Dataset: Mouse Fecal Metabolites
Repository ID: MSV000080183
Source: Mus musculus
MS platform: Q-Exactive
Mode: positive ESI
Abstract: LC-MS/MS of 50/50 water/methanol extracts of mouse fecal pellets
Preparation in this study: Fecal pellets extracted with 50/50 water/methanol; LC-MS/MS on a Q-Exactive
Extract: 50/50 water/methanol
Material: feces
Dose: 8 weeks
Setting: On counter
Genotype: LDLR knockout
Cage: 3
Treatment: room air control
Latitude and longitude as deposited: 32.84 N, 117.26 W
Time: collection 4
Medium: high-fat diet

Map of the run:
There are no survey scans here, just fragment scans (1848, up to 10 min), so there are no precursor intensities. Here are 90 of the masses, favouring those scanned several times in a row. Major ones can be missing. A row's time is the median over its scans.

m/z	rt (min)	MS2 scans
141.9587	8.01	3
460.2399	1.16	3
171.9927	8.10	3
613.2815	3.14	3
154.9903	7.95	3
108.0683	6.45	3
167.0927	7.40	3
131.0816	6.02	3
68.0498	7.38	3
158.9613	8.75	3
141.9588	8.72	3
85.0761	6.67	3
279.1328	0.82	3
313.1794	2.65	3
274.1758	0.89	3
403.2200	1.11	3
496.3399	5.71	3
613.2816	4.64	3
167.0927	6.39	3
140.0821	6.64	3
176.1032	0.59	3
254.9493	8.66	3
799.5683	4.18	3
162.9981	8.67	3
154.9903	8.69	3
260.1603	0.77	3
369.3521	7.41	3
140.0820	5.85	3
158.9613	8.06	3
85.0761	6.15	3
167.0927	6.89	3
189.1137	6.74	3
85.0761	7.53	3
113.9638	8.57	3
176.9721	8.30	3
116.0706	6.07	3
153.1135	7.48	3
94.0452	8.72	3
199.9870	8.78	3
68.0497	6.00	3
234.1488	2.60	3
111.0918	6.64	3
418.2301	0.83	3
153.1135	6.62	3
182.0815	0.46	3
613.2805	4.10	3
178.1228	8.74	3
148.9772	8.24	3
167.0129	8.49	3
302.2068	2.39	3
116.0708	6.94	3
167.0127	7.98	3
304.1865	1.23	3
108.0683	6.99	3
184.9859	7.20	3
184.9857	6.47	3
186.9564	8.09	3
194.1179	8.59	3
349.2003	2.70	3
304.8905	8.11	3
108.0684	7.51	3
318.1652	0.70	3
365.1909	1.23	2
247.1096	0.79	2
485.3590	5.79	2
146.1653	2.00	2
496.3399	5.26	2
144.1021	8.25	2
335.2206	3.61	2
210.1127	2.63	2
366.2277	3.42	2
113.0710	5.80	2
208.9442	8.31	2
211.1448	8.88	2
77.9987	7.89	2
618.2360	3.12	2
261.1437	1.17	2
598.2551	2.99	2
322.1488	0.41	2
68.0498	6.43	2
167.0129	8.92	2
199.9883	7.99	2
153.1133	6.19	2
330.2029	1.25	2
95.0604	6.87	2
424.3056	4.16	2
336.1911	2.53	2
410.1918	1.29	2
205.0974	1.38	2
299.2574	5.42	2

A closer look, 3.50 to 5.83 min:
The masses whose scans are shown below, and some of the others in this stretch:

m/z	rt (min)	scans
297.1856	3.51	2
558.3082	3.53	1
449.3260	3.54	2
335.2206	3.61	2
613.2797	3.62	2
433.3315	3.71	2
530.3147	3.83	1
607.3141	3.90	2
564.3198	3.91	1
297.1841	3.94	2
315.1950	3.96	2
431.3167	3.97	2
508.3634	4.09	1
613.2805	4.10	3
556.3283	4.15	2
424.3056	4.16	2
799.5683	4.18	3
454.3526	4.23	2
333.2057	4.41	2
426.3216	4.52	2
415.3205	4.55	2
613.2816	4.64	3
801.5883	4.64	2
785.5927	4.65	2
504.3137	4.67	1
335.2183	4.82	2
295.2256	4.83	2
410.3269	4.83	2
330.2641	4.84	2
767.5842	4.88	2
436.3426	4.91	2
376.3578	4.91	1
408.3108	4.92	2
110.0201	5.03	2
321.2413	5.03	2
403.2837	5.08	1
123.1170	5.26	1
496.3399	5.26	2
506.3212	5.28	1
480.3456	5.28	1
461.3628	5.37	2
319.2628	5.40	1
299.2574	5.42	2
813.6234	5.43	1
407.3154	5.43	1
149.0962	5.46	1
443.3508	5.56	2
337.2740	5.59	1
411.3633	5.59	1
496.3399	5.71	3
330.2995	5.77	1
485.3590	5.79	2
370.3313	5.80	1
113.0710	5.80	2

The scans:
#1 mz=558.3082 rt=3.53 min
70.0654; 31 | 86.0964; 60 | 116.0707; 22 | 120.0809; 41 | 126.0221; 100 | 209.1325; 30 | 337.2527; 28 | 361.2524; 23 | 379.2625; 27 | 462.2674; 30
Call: Likely formula C28H47NO8S ([M+H]+, ion C28H48NO8S+). Estimated probability 0.92. Class: Steroids and steroid derivatives.
Peak formulas, by exact mass:
  m/z 70.0654 C4H8N+
  m/z 86.0964 C5H12N+
  m/z 116.0707 C5H10NO2+
  m/z 120.0809 C8H10N+
  m/z 126.0221 C2H8NO3S+
  m/z 209.1325 C16H17+
  m/z 361.2524 C26H33O+
  m/z 379.2625 C26H35O2+
  m/z 462.2674 C26H40NO4S+

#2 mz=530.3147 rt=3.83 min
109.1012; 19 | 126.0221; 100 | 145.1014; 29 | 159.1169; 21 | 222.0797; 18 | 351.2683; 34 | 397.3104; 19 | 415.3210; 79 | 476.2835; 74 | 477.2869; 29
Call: Likely formula C27H47NO7S ([M+H]+, ion C27H48NO7S+). Estimated probability 0.71.
Candidates for C27H47NO7S [M+H]+, with the chance of each:
  0.14 CC(CCCC(=O)NCCS(=O)(=O)O)C1CCC2C3C(O)CC4CC(O)CCC4(C)C3CC(O)C12C (in silico)
  0.86 none of these
Peak formulas, by exact mass:
  m/z 109.1012 C8H13+
  m/z 126.0221 C2H8NO3S+
  m/z 145.1014 C11H13+
  m/z 159.1169 C12H15+
  m/z 222.0797 C8H16NO4S+
  m/z 351.2683 C25H35O+
  m/z 415.3210 C24H47O3S+
  m/z 476.2835 C27H42NO4S+

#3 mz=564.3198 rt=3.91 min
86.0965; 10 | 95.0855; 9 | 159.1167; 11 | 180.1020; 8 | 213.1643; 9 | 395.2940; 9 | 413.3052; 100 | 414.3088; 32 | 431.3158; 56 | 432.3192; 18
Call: Likely formula C27H46O9S ([M+NH4]+, ion C27H50NO9S+). Estimated probability 0.97.
Peak formulas, by exact mass:
  m/z 95.0855 C7H11+
  m/z 159.1167 C12H15+
  m/z 180.1020 C10H14NO2+
  m/z 213.1643 C16H21+
  m/z 413.3052 C24H45O3S+
  m/z 431.3158 C24H47O4S+

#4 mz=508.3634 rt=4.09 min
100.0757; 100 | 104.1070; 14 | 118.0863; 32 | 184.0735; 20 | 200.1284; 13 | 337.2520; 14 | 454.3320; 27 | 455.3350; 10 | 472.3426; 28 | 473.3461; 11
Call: Likely formula C29H49NO6 ([M+H]+, ion C29H50NO6+). Estimated probability 0.92. Class: Steroids and steroid derivatives.
Peak formulas, by exact mass:
  m/z 100.0757 C5H10NO+
  m/z 104.1070 C5H14NO+
  m/z 118.0863 C5H12NO2+
  m/z 200.1284 C10H18NO3+
  m/z 454.3320 C29H44NO3+
  m/z 472.3426 C29H46NO4+

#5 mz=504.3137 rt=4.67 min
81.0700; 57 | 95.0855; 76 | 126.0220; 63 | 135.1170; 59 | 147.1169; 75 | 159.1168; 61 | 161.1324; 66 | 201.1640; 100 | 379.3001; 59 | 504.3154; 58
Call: Composition C29H46NO4S+; not identified further. This ion alone may not settle the call. Estimated probability 0.94.
Peak formulas, by exact mass:
  m/z 81.0700 C6H9+
  m/z 95.0855 C7H11+
  m/z 126.0220 C2H8NO3S+
  m/z 135.1170 C10H15+
  m/z 147.1169 C11H15+
  m/z 159.1168 C12H15+
  m/z 161.1324 C12H17+
  m/z 201.1640 C15H21+
  m/z 504.3154 C29H46NO4S+ precursor

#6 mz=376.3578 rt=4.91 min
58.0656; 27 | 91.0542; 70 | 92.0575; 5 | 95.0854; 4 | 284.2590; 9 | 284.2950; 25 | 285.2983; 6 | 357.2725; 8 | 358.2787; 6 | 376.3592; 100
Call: Composition C25H46NO+; not identified further. Estimated probability 0.98.
Peak formulas, by exact mass:
  m/z 58.0656 C3H8N+
  m/z 91.0542 C7H7+
  m/z 95.0854 C7H11+
  m/z 284.2950 C18H38NO+
  m/z 376.3592 C25H46NO+ precursor

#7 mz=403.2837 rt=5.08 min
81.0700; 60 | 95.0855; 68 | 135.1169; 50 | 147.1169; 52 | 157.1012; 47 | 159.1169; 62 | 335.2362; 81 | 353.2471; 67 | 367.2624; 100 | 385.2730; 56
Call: [M+H]+ of C25H38O4; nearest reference COC(=O)CCC(C)C1CCC2C3CC(=O)C4CC(=O)CCC4(C)C3CCC12C, or a close isomer.
Peak formulas, by exact mass:
  m/z 95.0855 C7H11+
  m/z 135.1169 C10H15+
  m/z 147.1169 C11H15+
  m/z 157.1012 C12H13+
  m/z 159.1169 C12H15+
  m/z 335.2362 C24H31O+
  m/z 353.2471 C24H33O2+
  m/z 367.2624 C25H35O2+
  m/z 385.2730 C25H37O3+

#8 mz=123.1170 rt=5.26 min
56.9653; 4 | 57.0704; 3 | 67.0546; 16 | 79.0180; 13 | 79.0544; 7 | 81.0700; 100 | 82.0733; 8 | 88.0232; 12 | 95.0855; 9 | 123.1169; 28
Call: Composition C9H15+; not identified further. Estimated probability 1.00.
Peak formulas, by exact mass:
  m/z 67.0546 C5H7+
  m/z 79.0544 C6H7+
  m/z 81.0700 C6H9+
  m/z 95.0855 C7H11+
  m/z 123.1169 C9H15+ precursor

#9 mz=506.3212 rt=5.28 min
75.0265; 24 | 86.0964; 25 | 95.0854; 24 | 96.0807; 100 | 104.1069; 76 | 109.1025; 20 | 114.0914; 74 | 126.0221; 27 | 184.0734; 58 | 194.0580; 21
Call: Lipid: LPC 17:2 (C25H48NO7P, [M+H]+).
Peak formulas, by exact mass:
  m/z 86.0964 C5H12N+
  m/z 95.0854 C7H11+
  m/z 96.0807 C6H10N+
  m/z 104.1069 C5H14NO+
  m/z 109.1025 C8H13+
  m/z 114.0914 C6H12NO+
  m/z 184.0734 C5H15NO4P+
  m/z 194.0580 C6H13NO4P+

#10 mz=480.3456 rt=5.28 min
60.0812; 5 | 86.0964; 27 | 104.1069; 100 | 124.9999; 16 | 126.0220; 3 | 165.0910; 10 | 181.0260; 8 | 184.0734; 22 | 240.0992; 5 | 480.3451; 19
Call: Composition C24H51NO6P+; not identified further. Estimated probability 1.00.
Peak formulas, by exact mass:
  m/z 60.0812 C3H10N+
  m/z 86.0964 C5H12N+
  m/z 104.1069 C5H14NO+
  m/z 124.9999 C2H6O4P+
  m/z 165.0910 C10H13O2+
  m/z 181.0260 C5H10O5P+
  m/z 184.0734 C5H15NO4P+
  m/z 240.0992 C8H19NO5P+
  m/z 480.3451 C24H51NO6P+ precursor

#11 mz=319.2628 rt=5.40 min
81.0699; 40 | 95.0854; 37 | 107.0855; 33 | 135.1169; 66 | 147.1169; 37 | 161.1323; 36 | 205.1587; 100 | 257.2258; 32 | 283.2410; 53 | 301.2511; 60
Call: Likely formula C21H34O2 ([M+H]+, ion C21H35O2+). Estimated probability 0.76.
Candidates for C21H34O2 [M+H]+, with the chance of each:
  0.23 3alpha-hydroxy-5alpha-pregnan-20-one, CC(=O)C1CCC2C3CCC4CC(O)CCC4(C)C3CCC12C
  0.05 CC12CCC3C(CCC4CC(O)CCC43C)C1CCC2C=CO (in silico)
  0.72 none of these
Peak formulas, by exact mass:
  m/z 81.0699 C6H9+
  m/z 95.0854 C7H11+
  m/z 107.0855 C8H11+
  m/z 135.1169 C10H15+
  m/z 147.1169 C11H15+
  m/z 161.1323 C12H17+
  m/z 205.1587 C14H21O+
  m/z 257.2258 C19H29+
  m/z 283.2410 C21H31+
  m/z 301.2511 C21H33O+

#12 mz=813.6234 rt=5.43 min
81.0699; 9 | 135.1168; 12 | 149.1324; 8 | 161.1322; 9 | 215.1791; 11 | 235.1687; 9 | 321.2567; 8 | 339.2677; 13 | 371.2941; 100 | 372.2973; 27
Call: Composition C50H85O8+; not identified further. Estimated probability 1.00.
Candidates for C25H42O4 [2M+H]+, with the chance of each:
  0.21 COC(=O)CCC(C)C1CCC2C3CC(O)C4CC(O)CCC4(C)C3CCC12C
  0.14 COC(=O)CCC(C)C1CCC2C3C(O)CC4CC(O)CCC4(C)C3CCC12C
  0.04 Methyl Deoxycholate, COC(=O)CCC(C)C1CCC2C3CCC4CC(O)CCC4(C)C3CC(O)C12C
  0.04 COC(=O)CCC(C)C1CCC2C3CCC4CC(O)CCC4(C)C3C(O)CC12C
  0.03 COC(=O)CCC(C)C1CCC2C3CCC4(O)CC(O)CCC4(C)C3CCC12C
  0.54 none of these
Peak formulas, by exact mass:
  m/z 81.0699 C6H9+
  m/z 135.1168 C10H15+
  m/z 149.1324 C11H17+
  m/z 161.1322 C12H17+
  m/z 215.1791 C16H23+
  m/z 235.1687 C15H23O2+
  m/z 321.2567 C24H33+
  m/z 339.2677 C24H35O+
  m/z 371.2941 C25H39O2+

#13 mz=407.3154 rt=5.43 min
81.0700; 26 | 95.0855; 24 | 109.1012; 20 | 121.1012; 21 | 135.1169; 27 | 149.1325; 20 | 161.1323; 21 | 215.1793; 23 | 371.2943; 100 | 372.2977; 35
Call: [M+H]+, C25H42O4, COC(=O)CCC(C)C1CCC2C3CCC4CC(O)CCC4(C)C3CC(O)C12C, Methyl Deoxycholate [level 2].
Peak formulas, by exact mass:
  m/z 81.0700 C6H9+
  m/z 95.0855 C7H11+
  m/z 109.1012 C8H13+
  m/z 121.1012 C9H13+
  m/z 135.1169 C10H15+
  m/z 149.1325 C11H17+
  m/z 161.1323 C12H17+
  m/z 215.1793 C16H23+
  m/z 371.2943 C25H39O2+

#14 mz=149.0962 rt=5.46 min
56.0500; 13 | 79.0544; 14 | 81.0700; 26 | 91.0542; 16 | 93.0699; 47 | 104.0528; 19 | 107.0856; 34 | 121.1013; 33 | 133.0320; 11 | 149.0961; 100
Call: Composition C10H13O+; not identified further. Estimated probability 1.00.
Peak formulas, by exact mass:
  m/z 79.0544 C6H7+
  m/z 81.0700 C6H9+
  m/z 91.0542 C7H7+
  m/z 93.0699 C7H9+
  m/z 107.0856 C8H11+
  m/z 121.1013 C9H13+
  m/z 149.0961 C10H13O+ precursor

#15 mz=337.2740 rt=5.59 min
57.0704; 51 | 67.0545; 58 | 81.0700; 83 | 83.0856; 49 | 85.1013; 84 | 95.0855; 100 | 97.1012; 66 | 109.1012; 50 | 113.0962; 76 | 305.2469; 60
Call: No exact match. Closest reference: FA 18:1;O methyl ester ([M+H-H2O]+ 295.2632), shifted by +42.0106 (+C2H2O). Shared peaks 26, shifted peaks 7. That gives C21H37O3+. The link is tentative.
Peak formulas, by exact mass:
  m/z 57.0704 C4H9+
  m/z 67.0545 C5H7+
  m/z 81.0700 C6H9+
  m/z 83.0856 C6H11+
  m/z 85.1013 C6H13+
  m/z 95.0855 C7H11+
  m/z 97.1012 C7H13+
  m/z 109.1012 C8H13+
  m/z 113.0962 C7H13O+
  m/z 305.2469 C20H33O2+

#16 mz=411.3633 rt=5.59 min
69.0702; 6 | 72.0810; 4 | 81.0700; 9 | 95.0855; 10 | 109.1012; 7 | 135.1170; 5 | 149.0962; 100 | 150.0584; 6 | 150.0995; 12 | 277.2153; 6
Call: Tentative composition C29H47O+. This scan alone may not settle the call. Estimated probability 0.75.
Peak formulas, by exact mass:
  m/z 69.0702 C5H9+
  m/z 81.0700 C6H9+
  m/z 95.0855 C7H11+
  m/z 109.1012 C8H13+
  m/z 135.1170 C10H15+
  m/z 149.0962 C10H13O+

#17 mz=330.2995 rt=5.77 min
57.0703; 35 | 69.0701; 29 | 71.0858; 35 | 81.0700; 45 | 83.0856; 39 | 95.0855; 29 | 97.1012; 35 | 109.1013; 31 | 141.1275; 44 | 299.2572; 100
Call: Likely formula C19H36O3 ([M+NH4]+, ion C19H40NO3+). Estimated probability 0.88.
Peak formulas, by exact mass:
  m/z 57.0703 C4H9+
  m/z 69.0701 C5H9+
  m/z 71.0858 C5H11+
  m/z 81.0700 C6H9+
  m/z 83.0856 C6H11+
  m/z 95.0855 C7H11+
  m/z 97.1012 C7H13+
  m/z 109.1013 C8H13+
  m/z 141.1275 C9H17O+
  m/z 299.2572 C18H35O3+

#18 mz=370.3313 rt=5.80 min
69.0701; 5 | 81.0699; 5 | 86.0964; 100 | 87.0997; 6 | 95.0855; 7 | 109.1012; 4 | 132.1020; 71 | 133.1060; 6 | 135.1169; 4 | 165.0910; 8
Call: Likely formula C22H43NO3 ([M+H]+, ion C22H44NO3+). Estimated probability 0.97. Class: Carboxylic acids and derivatives.
Peak formulas, by exact mass:
  m/z 69.0701 C5H9+
  m/z 81.0699 C6H9+
  m/z 86.0964 C5H12N+
  m/z 95.0855 C7H11+
  m/z 109.1012 C8H13+
  m/z 132.1020 C6H14NO2+
  m/z 135.1169 C10H15+
  m/z 165.0910 C10H13O2+

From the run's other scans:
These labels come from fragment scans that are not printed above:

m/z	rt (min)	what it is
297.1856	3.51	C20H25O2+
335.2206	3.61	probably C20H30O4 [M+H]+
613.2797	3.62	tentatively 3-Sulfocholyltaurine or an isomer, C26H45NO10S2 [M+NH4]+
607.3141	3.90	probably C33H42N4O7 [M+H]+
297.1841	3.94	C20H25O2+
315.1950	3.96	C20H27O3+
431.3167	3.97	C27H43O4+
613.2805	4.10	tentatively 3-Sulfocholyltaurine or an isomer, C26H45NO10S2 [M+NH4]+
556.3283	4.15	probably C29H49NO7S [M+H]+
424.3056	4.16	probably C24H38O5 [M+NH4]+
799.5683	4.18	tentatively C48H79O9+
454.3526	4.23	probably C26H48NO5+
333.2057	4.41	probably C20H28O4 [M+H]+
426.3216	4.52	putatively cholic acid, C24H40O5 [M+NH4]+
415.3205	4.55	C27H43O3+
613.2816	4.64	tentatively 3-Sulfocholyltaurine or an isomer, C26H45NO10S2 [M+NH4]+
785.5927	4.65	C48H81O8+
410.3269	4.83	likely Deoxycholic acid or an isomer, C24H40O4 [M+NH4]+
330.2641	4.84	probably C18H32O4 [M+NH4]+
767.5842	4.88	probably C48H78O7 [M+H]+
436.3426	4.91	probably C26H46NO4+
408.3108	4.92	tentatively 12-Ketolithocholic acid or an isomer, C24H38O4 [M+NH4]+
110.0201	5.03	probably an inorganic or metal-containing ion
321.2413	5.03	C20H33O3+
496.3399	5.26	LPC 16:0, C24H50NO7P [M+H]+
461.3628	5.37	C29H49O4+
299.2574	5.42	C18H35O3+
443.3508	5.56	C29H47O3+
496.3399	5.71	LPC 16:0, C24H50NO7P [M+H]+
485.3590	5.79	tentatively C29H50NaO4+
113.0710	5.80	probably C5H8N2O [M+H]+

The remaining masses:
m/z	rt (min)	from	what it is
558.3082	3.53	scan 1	probably C28H47NO8S [M+H]+
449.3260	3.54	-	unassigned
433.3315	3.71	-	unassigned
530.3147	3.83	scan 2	probably C27H47NO7S [M+H]+
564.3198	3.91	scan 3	probably C27H46O9S [M+NH4]+
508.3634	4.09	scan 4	probably C29H49NO6 [M+H]+
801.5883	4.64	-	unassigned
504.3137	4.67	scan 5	probably C29H46NO4S+
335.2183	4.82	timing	probably [M+Na]+ of the molecule that gives 330.2641 (C18H32O4)
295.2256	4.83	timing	probably [M+H-H2O]+ of the molecule that gives 330.2641 (C18H32O4)
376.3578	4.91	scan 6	C25H46NO+
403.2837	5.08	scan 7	tentatively COC(=O)CCC(C)C1CCC2C3CC(=O)C4CC(=O)CCC4(C)C3CCC12C or an isomer, C25H38O4 [M+H]+
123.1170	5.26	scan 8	C9H15+
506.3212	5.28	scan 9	LPC 17:2, C25H48NO7P [M+H]+
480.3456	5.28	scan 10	C24H51NO6P+
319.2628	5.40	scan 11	probably C21H34O2 [M+H]+
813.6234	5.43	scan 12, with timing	probably [2M+H]+ of the molecule that gives 407.3154 (putatively Methyl Deoxycholate)
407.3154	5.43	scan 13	putatively Methyl Deoxycholate, C25H42O4 [M+H]+
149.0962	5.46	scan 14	C10H13O+
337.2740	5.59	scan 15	C21H37O3+
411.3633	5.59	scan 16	tentatively C29H47O+
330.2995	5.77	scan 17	probably C19H36O3 [M+NH4]+
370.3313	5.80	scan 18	probably C22H43NO3 [M+H]+

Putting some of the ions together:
- At 4.84 min, 3 masses probably come from one molecule, C18H32O4: 330.2641 [M+NH4]+, 335.2183 [M+Na]+ and 295.2256 [M+H-H2O]+.
- At 5.43 min, 2 masses probably come from one molecule, putatively Methyl Deoxycholate (C25H42O4): 407.3154 [M+H]+ and 813.6234 [2M+H]+.